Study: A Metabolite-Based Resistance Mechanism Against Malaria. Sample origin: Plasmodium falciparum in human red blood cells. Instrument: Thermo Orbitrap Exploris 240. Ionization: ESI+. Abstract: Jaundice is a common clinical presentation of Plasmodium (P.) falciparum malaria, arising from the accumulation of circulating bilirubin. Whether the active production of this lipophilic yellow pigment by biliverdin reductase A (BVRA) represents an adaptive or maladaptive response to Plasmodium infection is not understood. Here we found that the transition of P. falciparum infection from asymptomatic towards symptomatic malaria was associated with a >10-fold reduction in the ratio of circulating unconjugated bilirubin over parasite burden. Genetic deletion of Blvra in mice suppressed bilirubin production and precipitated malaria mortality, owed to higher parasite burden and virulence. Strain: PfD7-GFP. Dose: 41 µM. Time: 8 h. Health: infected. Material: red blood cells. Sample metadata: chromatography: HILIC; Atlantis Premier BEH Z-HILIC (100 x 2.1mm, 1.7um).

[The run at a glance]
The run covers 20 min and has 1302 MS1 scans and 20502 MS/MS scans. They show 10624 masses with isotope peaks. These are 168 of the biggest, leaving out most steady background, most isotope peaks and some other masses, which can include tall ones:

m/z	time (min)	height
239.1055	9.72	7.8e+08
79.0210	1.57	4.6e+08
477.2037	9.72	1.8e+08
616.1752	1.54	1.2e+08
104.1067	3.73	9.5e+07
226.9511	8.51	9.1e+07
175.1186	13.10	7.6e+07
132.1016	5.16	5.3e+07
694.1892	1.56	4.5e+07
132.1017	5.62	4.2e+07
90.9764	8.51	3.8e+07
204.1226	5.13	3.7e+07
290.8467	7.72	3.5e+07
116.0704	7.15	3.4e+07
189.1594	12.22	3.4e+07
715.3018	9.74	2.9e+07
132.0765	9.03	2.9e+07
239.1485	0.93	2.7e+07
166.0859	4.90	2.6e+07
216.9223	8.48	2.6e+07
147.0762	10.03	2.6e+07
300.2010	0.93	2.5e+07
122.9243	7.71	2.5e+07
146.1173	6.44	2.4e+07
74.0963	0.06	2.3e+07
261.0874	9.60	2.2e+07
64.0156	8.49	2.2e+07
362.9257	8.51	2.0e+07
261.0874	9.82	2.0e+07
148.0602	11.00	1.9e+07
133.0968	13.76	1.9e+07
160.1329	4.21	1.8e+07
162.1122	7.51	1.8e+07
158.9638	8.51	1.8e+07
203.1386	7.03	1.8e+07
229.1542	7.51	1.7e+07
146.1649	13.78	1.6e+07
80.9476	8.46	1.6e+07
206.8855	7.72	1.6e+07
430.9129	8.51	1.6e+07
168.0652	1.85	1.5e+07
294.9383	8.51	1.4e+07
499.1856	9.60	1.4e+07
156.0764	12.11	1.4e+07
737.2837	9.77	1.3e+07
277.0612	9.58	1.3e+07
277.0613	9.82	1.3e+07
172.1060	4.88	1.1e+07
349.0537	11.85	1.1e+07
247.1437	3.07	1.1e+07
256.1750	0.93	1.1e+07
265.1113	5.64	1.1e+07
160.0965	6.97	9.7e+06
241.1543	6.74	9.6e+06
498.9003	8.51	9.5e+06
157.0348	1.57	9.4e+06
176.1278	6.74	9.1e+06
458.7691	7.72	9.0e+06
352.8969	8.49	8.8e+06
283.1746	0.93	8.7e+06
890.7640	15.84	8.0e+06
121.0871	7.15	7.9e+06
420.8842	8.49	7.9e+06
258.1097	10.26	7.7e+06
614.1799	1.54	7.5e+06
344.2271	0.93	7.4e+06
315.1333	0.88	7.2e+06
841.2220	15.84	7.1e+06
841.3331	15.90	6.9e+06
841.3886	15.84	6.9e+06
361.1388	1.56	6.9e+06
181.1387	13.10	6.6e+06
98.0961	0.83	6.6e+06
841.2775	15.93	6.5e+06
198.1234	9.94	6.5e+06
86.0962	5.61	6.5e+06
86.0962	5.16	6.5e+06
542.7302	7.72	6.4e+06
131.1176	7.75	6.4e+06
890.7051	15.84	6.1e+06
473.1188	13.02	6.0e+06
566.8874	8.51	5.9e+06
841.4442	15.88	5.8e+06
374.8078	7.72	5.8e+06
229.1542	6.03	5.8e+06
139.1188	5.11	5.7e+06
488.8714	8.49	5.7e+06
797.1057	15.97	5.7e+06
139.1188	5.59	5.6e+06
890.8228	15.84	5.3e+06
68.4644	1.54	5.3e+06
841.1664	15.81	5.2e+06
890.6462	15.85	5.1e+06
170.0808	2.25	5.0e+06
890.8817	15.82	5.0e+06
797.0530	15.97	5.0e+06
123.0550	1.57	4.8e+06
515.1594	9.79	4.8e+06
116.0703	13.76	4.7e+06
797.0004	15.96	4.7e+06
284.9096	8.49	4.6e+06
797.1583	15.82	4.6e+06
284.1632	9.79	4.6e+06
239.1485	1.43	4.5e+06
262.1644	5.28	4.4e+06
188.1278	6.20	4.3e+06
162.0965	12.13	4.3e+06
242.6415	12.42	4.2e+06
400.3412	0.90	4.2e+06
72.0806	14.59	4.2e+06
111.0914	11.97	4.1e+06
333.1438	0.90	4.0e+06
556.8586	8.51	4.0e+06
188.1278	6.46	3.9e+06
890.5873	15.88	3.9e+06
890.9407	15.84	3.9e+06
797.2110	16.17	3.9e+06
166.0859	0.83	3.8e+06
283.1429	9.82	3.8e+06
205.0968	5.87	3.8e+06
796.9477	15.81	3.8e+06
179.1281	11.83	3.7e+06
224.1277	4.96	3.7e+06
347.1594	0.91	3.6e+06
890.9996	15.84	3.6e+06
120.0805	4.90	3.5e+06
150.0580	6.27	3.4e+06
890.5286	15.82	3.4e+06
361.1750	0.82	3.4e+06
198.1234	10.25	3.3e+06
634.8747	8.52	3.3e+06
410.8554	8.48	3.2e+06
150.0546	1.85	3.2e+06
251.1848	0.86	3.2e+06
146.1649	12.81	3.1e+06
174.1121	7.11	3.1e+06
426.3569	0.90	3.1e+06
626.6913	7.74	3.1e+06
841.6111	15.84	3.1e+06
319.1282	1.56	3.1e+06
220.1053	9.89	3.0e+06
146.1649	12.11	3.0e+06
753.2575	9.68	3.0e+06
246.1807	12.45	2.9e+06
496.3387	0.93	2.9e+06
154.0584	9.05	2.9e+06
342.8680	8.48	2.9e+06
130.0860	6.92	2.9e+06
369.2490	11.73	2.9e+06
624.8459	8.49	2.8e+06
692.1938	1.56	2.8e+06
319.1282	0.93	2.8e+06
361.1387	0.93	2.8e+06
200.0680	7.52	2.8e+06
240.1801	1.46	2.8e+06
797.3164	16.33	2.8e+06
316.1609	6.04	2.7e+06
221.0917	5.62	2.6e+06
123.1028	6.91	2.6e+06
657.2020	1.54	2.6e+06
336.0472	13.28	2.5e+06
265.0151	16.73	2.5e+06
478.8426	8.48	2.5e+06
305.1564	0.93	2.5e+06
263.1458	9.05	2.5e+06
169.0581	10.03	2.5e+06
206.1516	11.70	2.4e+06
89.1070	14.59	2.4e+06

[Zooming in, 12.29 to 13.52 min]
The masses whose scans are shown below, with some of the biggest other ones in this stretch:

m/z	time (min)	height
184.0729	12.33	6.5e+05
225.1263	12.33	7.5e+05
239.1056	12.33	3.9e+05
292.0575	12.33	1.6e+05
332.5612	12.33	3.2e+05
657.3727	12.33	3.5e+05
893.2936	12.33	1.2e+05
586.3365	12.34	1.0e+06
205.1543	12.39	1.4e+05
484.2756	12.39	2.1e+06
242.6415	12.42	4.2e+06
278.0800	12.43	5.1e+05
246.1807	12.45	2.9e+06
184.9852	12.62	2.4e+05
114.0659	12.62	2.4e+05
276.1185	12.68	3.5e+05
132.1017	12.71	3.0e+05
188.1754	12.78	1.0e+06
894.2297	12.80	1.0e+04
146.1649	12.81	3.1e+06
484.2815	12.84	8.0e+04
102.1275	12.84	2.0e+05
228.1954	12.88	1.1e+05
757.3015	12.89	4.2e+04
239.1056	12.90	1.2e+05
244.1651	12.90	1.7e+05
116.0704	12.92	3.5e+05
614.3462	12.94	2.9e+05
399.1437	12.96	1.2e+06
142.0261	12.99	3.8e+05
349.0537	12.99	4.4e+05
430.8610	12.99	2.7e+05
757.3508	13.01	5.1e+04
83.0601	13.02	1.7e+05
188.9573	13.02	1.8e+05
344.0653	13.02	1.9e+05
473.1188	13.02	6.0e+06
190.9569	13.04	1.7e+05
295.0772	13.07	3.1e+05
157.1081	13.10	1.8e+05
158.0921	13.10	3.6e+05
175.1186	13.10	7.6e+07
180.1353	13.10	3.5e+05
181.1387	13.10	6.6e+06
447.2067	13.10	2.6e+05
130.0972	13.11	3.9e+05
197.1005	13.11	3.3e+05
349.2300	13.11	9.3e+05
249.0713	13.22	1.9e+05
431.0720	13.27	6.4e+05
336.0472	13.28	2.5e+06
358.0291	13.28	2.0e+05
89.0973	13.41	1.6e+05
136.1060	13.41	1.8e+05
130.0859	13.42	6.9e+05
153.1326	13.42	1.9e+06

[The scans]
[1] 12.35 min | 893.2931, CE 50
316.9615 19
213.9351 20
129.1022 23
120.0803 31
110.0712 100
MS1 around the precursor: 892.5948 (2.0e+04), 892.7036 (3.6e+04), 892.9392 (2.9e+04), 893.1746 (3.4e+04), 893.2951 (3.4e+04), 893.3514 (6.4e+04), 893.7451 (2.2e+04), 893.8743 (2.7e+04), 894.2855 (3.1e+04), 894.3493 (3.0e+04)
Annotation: Fragments with one fitting formula: 129.1022 C6H13N2O+, 120.0803 C8H10N+, 110.0712 C5H8N3+. Possible markers: 120.0803 (phenylalanine immonium), 110.0712 (histidine immonium). The spectrum may be mixed.

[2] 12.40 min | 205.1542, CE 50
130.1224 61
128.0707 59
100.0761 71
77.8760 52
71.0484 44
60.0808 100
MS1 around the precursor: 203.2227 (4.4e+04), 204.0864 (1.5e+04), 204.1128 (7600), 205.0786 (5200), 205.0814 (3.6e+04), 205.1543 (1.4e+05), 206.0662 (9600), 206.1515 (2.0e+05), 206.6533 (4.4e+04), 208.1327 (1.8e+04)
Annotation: Ion formula C9H21N2O3+; adduct and structure open. Estimated probability 1.00. Likely class: Carboxylic acids and derivatives.
Assigned peaks: 60.0808 C3H10N+ | 71.0484 C4H7O+ | 100.0761 C5H10NO+ | 128.0707 C6H10NO2+ | 130.1224 C7H16NO+

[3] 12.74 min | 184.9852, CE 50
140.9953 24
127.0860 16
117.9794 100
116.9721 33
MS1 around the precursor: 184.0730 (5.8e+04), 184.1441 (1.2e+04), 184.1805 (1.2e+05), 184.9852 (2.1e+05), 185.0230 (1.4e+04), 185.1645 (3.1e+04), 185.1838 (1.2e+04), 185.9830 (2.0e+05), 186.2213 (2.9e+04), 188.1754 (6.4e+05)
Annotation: Likely inorganic or metal-containing ion. Estimated probability 0.65.

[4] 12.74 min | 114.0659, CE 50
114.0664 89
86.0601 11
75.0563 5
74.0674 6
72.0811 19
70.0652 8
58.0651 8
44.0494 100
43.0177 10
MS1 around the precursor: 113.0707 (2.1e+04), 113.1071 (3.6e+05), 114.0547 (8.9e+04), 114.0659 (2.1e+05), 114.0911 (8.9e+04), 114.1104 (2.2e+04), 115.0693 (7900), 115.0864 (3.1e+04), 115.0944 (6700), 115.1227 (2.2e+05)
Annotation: Likely Creatinine, CN1CC(=O)NC1=N (C4H7N3O, [M+H]+). Estimated probability 0.87. Likely class: Carboxylic acids and derivatives.
Chance of each structure for C4H7N3O [M+H]+: Creatinine, CN1CC(=O)NC1=N (0.87) | other (0.13)
Assigned peaks: 43.0177 C2H3O+ | 44.0494 C2H6N+ | 58.0651 C3H8N+ | 114.0664 precursor

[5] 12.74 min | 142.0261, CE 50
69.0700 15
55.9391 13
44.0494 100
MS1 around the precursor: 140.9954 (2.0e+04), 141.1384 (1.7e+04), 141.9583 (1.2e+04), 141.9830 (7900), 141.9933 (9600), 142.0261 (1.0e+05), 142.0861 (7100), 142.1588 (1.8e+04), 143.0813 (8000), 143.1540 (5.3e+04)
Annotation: C2H9NO4P+; most likely C2H8NO4P as [M+H]+. No structure assigned. Estimated probability 0.72.
Chance of each structure for C2H8NO4P [M+H]+: Ethanolamine phosphate, NCCOP(=O)(O)O (0.15) | other (0.85)
Assigned peaks: 44.0494 C2H6N+

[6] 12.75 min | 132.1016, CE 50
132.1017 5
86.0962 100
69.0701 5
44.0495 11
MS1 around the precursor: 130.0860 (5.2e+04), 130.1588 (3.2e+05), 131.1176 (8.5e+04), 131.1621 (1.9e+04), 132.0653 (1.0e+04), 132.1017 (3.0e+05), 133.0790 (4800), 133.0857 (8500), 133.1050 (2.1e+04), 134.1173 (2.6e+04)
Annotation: [M+H]+ of C6H13NO2; probably Leucine, CC(C)CC(N)C(=O)O or a near isomer. Estimated probability 0.82. Likely class: Carboxylic acids and derivatives.
Assigned peaks: 44.0495 C2H6N+ | 69.0701 C5H9+ | 86.0962 C5H12N+ | 132.1017 precursor

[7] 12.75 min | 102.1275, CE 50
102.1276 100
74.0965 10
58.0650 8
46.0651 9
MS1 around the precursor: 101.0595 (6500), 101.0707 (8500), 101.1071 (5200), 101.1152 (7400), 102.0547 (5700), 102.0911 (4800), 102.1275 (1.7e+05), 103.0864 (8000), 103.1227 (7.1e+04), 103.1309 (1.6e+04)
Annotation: Likely Triethylamine, CCN(CC)CC (C6H15N, [M+H]+). Estimated probability 0.71. Likely class: Organonitrogen compounds.
Chance of each structure for C6H15N [M+H]+: Triethylamine, CCN(CC)CC (0.71) | other (0.29)
Assigned peaks: 46.0651 C2H8N+ | 58.0650 C3H8N+ | 74.0965 C4H12N+ | 102.1276 precursor

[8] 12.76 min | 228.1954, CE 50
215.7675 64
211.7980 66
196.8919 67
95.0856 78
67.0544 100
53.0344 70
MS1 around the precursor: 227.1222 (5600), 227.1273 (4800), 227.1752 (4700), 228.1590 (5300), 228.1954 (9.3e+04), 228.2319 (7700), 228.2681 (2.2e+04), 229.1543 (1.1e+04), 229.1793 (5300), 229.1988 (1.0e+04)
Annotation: Ion formula C13H26NO2+; adduct and structure open. Much of the strong signal is not assigned to this ion.

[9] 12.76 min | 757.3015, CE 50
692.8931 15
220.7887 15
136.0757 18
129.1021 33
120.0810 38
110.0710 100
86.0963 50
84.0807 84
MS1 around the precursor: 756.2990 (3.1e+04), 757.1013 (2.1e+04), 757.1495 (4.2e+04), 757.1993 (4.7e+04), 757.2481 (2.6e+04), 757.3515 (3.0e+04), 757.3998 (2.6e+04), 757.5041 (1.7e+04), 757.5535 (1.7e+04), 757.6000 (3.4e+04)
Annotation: Fragments with one fitting formula: 136.0757 C8H10NO+, 129.1021 C6H13N2O+, 120.0810 C8H10N+, 110.0710 C5H8N3+, 86.0963 C5H12N+, 84.0807 C5H10N+. Possible markers: 136.0757 (tyrosine immonium), 120.0810 (phenylalanine immonium), 110.0710 (histidine immonium).

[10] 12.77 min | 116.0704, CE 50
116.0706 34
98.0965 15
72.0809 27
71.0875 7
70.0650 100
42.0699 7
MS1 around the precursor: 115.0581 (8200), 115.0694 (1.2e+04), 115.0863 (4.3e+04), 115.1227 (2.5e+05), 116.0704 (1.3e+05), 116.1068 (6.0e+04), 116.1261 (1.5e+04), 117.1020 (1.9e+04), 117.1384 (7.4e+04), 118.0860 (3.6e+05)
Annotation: C5H10NO2+; most likely C5H9NO2 as [M+H]+. No structure assigned. Estimated probability 0.84. Likely class: Carboxylic acids and derivatives.
Chance of each structure for C5H9NO2 [M+H]+: Proline, O=C(O)C1CCCN1 (0.37) | Allylglycine, C=CCC(N)C(=O)O (0.04) | other (0.59)
Assigned peaks: 70.0650 C4H8N+ | 72.0809 C4H10N+ | 116.0706 precursor

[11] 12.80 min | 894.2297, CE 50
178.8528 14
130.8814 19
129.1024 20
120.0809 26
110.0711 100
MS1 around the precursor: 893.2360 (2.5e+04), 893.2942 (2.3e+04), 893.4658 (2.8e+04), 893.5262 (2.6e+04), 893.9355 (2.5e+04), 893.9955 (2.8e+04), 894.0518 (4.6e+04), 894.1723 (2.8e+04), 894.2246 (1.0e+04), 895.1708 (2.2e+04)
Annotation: Fragments with one fitting formula: 129.1024 C6H13N2O+, 120.0809 C8H10N+, 110.0711 C5H8N3+. Possible markers: 120.0809 (phenylalanine immonium), 110.0711 (histidine immonium). The spectrum may be mixed.

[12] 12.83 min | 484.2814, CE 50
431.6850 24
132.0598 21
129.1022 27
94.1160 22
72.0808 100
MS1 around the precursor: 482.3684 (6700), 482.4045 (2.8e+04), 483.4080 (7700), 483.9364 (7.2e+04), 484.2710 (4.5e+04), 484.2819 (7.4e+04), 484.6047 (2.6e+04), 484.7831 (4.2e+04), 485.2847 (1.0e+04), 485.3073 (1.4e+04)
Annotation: Fragments with one fitting formula: 129.1022 C6H13N2O+, 72.0808 C4H10N+. The spectrum may be mixed.

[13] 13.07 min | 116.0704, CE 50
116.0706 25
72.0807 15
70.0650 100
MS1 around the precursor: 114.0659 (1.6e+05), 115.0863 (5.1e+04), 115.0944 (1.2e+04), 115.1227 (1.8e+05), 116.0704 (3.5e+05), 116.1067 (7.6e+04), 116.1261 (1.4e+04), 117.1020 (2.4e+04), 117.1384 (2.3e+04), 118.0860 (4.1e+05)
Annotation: Ion formula C5H10NO2+; adduct and structure open. Estimated probability 1.00. Likely class: Carboxylic acids and derivatives. Possibly formed in the source.
Assigned peaks: 70.0650 C4H8N+ | 72.0807 C4H10N+ | 116.0706 precursor

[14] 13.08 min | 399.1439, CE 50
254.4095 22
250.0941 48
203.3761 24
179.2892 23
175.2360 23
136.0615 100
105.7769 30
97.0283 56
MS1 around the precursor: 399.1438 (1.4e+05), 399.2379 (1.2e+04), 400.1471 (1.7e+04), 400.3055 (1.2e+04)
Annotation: Ion formula C15H23N6O5S+; adduct and structure open. Estimated probability 1.00. Likely class: 5'-deoxyribonucleosides.
Assigned peaks: 97.0283 C5H5O2+ | 136.0615 C5H6N5+ | 250.0941 C10H12N5O3+

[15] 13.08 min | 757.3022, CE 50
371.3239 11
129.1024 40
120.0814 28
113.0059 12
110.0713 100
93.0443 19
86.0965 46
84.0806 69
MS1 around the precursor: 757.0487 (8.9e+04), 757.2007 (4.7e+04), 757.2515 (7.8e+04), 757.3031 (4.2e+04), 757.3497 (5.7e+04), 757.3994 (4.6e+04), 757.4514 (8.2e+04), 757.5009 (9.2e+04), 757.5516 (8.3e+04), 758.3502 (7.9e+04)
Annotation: Fragments with one fitting formula: 129.1024 C6H13N2O+, 110.0713 C5H8N3+, 93.0443 C5H5N2+, 86.0965 C5H12N+, 84.0806 C5H10N+. Possible markers: 110.0713 (histidine immonium), 86.0965 (leucine or isoleucine immonium), 84.0806 (lysine or pipecolate immonium). The spectrum may be mixed.

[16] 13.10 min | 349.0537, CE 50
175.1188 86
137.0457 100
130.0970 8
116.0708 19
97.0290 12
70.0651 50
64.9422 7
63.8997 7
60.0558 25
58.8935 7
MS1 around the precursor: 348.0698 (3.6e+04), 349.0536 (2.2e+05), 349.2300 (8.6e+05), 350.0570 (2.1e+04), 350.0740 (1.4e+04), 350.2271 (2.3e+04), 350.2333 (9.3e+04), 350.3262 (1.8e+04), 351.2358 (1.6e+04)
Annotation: Tentatively Inosine-5'-monophosphate, O=c1nc[nH]c2c1ncn2C1OC(COP(=O)(O)O)C(O)C1O or a related isomer (C10H13N4O8P, [M+H]+). Estimated probability 0.57. Likely class: Purine nucleotides. The spectrum may be mixed.
Chance of each structure for C10H13N4O8P [M+H]+: Inosine-5'-monophosphate, O=c1nc[nH]c2c1ncn2C1OC(COP(=O)(O)O)C(O)C1O (0.32) | O=P(O)(O)OCC1OC(Oc2ncnc3nc[nH]c23)C(O)C1O (0.04) | Inosine 2'-phosphate, O=c1nc[nH]c2c1ncn2C1OC(CO)C(O)C1OP(=O)(O)O (0.04) | inosine 3'-monophosphate, O=P(O)(O)OC1C(CO)OC(n2cnc3c(O)ncnc32)C1O (0.03) | other (0.57)
Assigned peaks: 70.0651 C4H8N+ | 97.0290 C5H5O2+ | 116.0708 C5H10NO2+ | 137.0457 C5H5N4O+

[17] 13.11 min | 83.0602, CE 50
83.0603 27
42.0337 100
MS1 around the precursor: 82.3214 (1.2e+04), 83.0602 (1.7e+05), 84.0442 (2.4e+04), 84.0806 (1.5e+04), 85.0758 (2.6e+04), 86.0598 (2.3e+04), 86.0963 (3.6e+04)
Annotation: Ion formula C4H7N2+; adduct and structure open. A better scan would help confirm this. Estimated probability 0.98.
Assigned peaks: 42.0337 C2H4N+ | 83.0603 precursor

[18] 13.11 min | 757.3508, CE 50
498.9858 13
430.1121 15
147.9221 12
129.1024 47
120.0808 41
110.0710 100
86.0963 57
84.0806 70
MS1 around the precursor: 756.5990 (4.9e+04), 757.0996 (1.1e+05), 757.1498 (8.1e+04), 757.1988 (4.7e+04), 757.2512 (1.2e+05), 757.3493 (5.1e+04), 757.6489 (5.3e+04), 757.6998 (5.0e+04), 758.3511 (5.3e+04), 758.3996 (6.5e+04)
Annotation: Fragments with one fitting formula: 129.1024 C6H13N2O+, 120.0808 C8H10N+, 110.0710 C5H8N3+, 86.0963 C5H12N+, 84.0806 C5H10N+. Possible markers: 120.0808 (phenylalanine immonium), 110.0710 (histidine immonium), 86.0963 (leucine or isoleucine immonium). The spectrum may be mixed.

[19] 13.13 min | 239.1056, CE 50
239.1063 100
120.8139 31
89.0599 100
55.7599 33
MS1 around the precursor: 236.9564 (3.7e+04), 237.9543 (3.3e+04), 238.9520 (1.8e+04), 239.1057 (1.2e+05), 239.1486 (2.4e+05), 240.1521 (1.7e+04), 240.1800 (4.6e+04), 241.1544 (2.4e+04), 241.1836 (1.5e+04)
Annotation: C8H19N2O4S+; most likely C8H18N2O4S as [M+H]+. No structure assigned. A better scan would help confirm this. Estimated probability 0.77. The spectrum may be mixed.
Chance of each structure for C8H18N2O4S [M+H]+: 4-(2-Hydroxyethyl)-1-piperazineethanesulfonic acid, O=S(=O)(O)CCN1CCN(CCO)CC1 (0.27) | other (0.73)
Assigned peaks: 89.0599 C4H9O2+ | 239.1063 precursor

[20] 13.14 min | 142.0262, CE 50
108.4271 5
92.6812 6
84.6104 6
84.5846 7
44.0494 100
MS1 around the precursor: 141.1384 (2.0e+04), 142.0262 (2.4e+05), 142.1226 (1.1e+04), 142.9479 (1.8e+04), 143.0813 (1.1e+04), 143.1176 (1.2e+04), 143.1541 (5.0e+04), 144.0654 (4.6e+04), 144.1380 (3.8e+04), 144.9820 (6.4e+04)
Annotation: [M+H]+ of C2H8NO4P; best candidate, uncertain: Ethanolamine phosphate, NCCOP(=O)(O)O. A better scan would help confirm this. Estimated probability 0.66.
Chance of each structure for C2H8NO4P [M+H]+: Ethanolamine phosphate, NCCOP(=O)(O)O (0.66) | other (0.34)
Assigned peaks: 44.0494 C2H6N+

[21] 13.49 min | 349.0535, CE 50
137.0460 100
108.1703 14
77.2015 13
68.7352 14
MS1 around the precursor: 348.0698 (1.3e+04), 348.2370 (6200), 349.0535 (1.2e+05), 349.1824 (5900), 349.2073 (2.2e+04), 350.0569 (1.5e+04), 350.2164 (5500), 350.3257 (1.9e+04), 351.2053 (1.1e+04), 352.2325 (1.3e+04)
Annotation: Tentatively Inosine-5'-monophosphate, O=c1nc[nH]c2c1ncn2C1OC(COP(=O)(O)O)C(O)C1O or a related isomer (C10H13N4O8P, [M+H]+). A better scan would help confirm this. Estimated probability 0.60.
Chance of each structure for C10H13N4O8P [M+H]+: Inosine-5'-monophosphate, O=c1nc[nH]c2c1ncn2C1OC(COP(=O)(O)O)C(O)C1O (0.44) | O=P(O)(O)OCC1OC(n2cnc3nc(O)ncc32)C(O)C1O (0.04) | Inosine 2'-phosphate, O=c1nc[nH]c2c1ncn2C1OC(CO)C(O)C1OP(=O)(O)O (0.03) | other (0.49)
Assigned peaks: 137.0460 C5H5N4O+

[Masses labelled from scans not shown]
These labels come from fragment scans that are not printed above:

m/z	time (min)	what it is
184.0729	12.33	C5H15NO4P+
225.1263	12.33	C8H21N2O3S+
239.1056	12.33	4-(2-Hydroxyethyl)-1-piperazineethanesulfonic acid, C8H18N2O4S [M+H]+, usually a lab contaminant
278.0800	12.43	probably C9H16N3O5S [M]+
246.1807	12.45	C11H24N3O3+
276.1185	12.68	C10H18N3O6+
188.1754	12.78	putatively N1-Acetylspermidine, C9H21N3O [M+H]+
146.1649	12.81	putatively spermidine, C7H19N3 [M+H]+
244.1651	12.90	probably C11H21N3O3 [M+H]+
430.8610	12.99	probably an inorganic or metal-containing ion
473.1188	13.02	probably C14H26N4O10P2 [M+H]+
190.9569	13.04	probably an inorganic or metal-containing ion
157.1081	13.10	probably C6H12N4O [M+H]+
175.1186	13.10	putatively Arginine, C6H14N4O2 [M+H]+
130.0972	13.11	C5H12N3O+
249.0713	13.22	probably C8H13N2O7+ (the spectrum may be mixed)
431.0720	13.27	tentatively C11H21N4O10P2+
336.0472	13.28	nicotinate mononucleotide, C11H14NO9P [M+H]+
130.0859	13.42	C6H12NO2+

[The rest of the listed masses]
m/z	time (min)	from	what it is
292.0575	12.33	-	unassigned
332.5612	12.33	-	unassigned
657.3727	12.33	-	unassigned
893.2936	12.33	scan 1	unassigned
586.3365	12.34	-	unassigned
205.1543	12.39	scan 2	C9H21N2O3+
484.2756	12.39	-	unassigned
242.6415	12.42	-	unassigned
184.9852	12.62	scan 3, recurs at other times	probably an inorganic or metal-containing ion (perhaps background, or a peak's tail)
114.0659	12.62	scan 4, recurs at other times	likely Creatinine, C4H7N3O [M+H]+ (perhaps background, or a peak's tail)
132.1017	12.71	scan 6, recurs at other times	likely Leucine or an isomer, C6H13NO2 [M+H]+ (perhaps background, or a peak's tail)
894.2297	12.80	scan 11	unassigned
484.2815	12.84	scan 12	unassigned
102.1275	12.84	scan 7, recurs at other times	likely Triethylamine, C6H15N [M+H]+, usually a lab contaminant (perhaps background, or a peak's tail)
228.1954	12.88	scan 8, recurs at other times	probably C13H26NO2+ (the spectrum may be mixed) (perhaps background, or a peak's tail)
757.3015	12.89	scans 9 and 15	unassigned
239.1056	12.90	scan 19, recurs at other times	probably C8H18N2O4S [M+H]+ (the spectrum may be mixed) (perhaps background, or a peak's tail)
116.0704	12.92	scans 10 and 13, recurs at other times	probably C5H9NO2 [M+H]+ (perhaps background, or a peak's tail)
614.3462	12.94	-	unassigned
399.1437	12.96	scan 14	C15H23N6O5S+
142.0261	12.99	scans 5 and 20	tentatively Ethanolamine phosphate, C2H8NO4P [M+H]+
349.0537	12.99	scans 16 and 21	tentatively Inosine-5'-monophosphate or an isomer, C10H13N4O8P [M+H]+ (the spectrum may be mixed)
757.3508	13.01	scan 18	unassigned
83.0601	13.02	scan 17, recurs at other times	probably C4H7N2+ (perhaps background, or a peak's tail)
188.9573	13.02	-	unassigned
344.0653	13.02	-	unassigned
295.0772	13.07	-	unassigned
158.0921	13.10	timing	probably [M+H-NH3]+ of the molecule that gives 175.1186 (putatively Arginine)
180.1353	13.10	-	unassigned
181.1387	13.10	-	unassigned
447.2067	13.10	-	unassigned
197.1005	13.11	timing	probably [M+Na]+ of the molecule that gives 175.1186 (putatively Arginine)
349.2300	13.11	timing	probably [2M+H]+ of the molecule that gives 175.1186 (putatively Arginine)
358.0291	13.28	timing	probably [M+Na]+ of the molecule that gives 336.0472 (nicotinate mononucleotide)
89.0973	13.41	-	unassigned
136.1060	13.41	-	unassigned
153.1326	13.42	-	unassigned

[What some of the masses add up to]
- At 13.10 min, 4 masses probably come from one molecule, putatively Arginine (C6H14N4O2): 175.1186 [M+H]+, 197.1005 [M+Na]+, 349.2300 [2M+H]+ and 158.0921 [M+H-NH3]+.
- At 13.28 min, 2 masses probably come from one molecule, nicotinate mononucleotide (C11H14NO9P): 336.0472 [M+H]+ and 358.0291 [M+Na]+.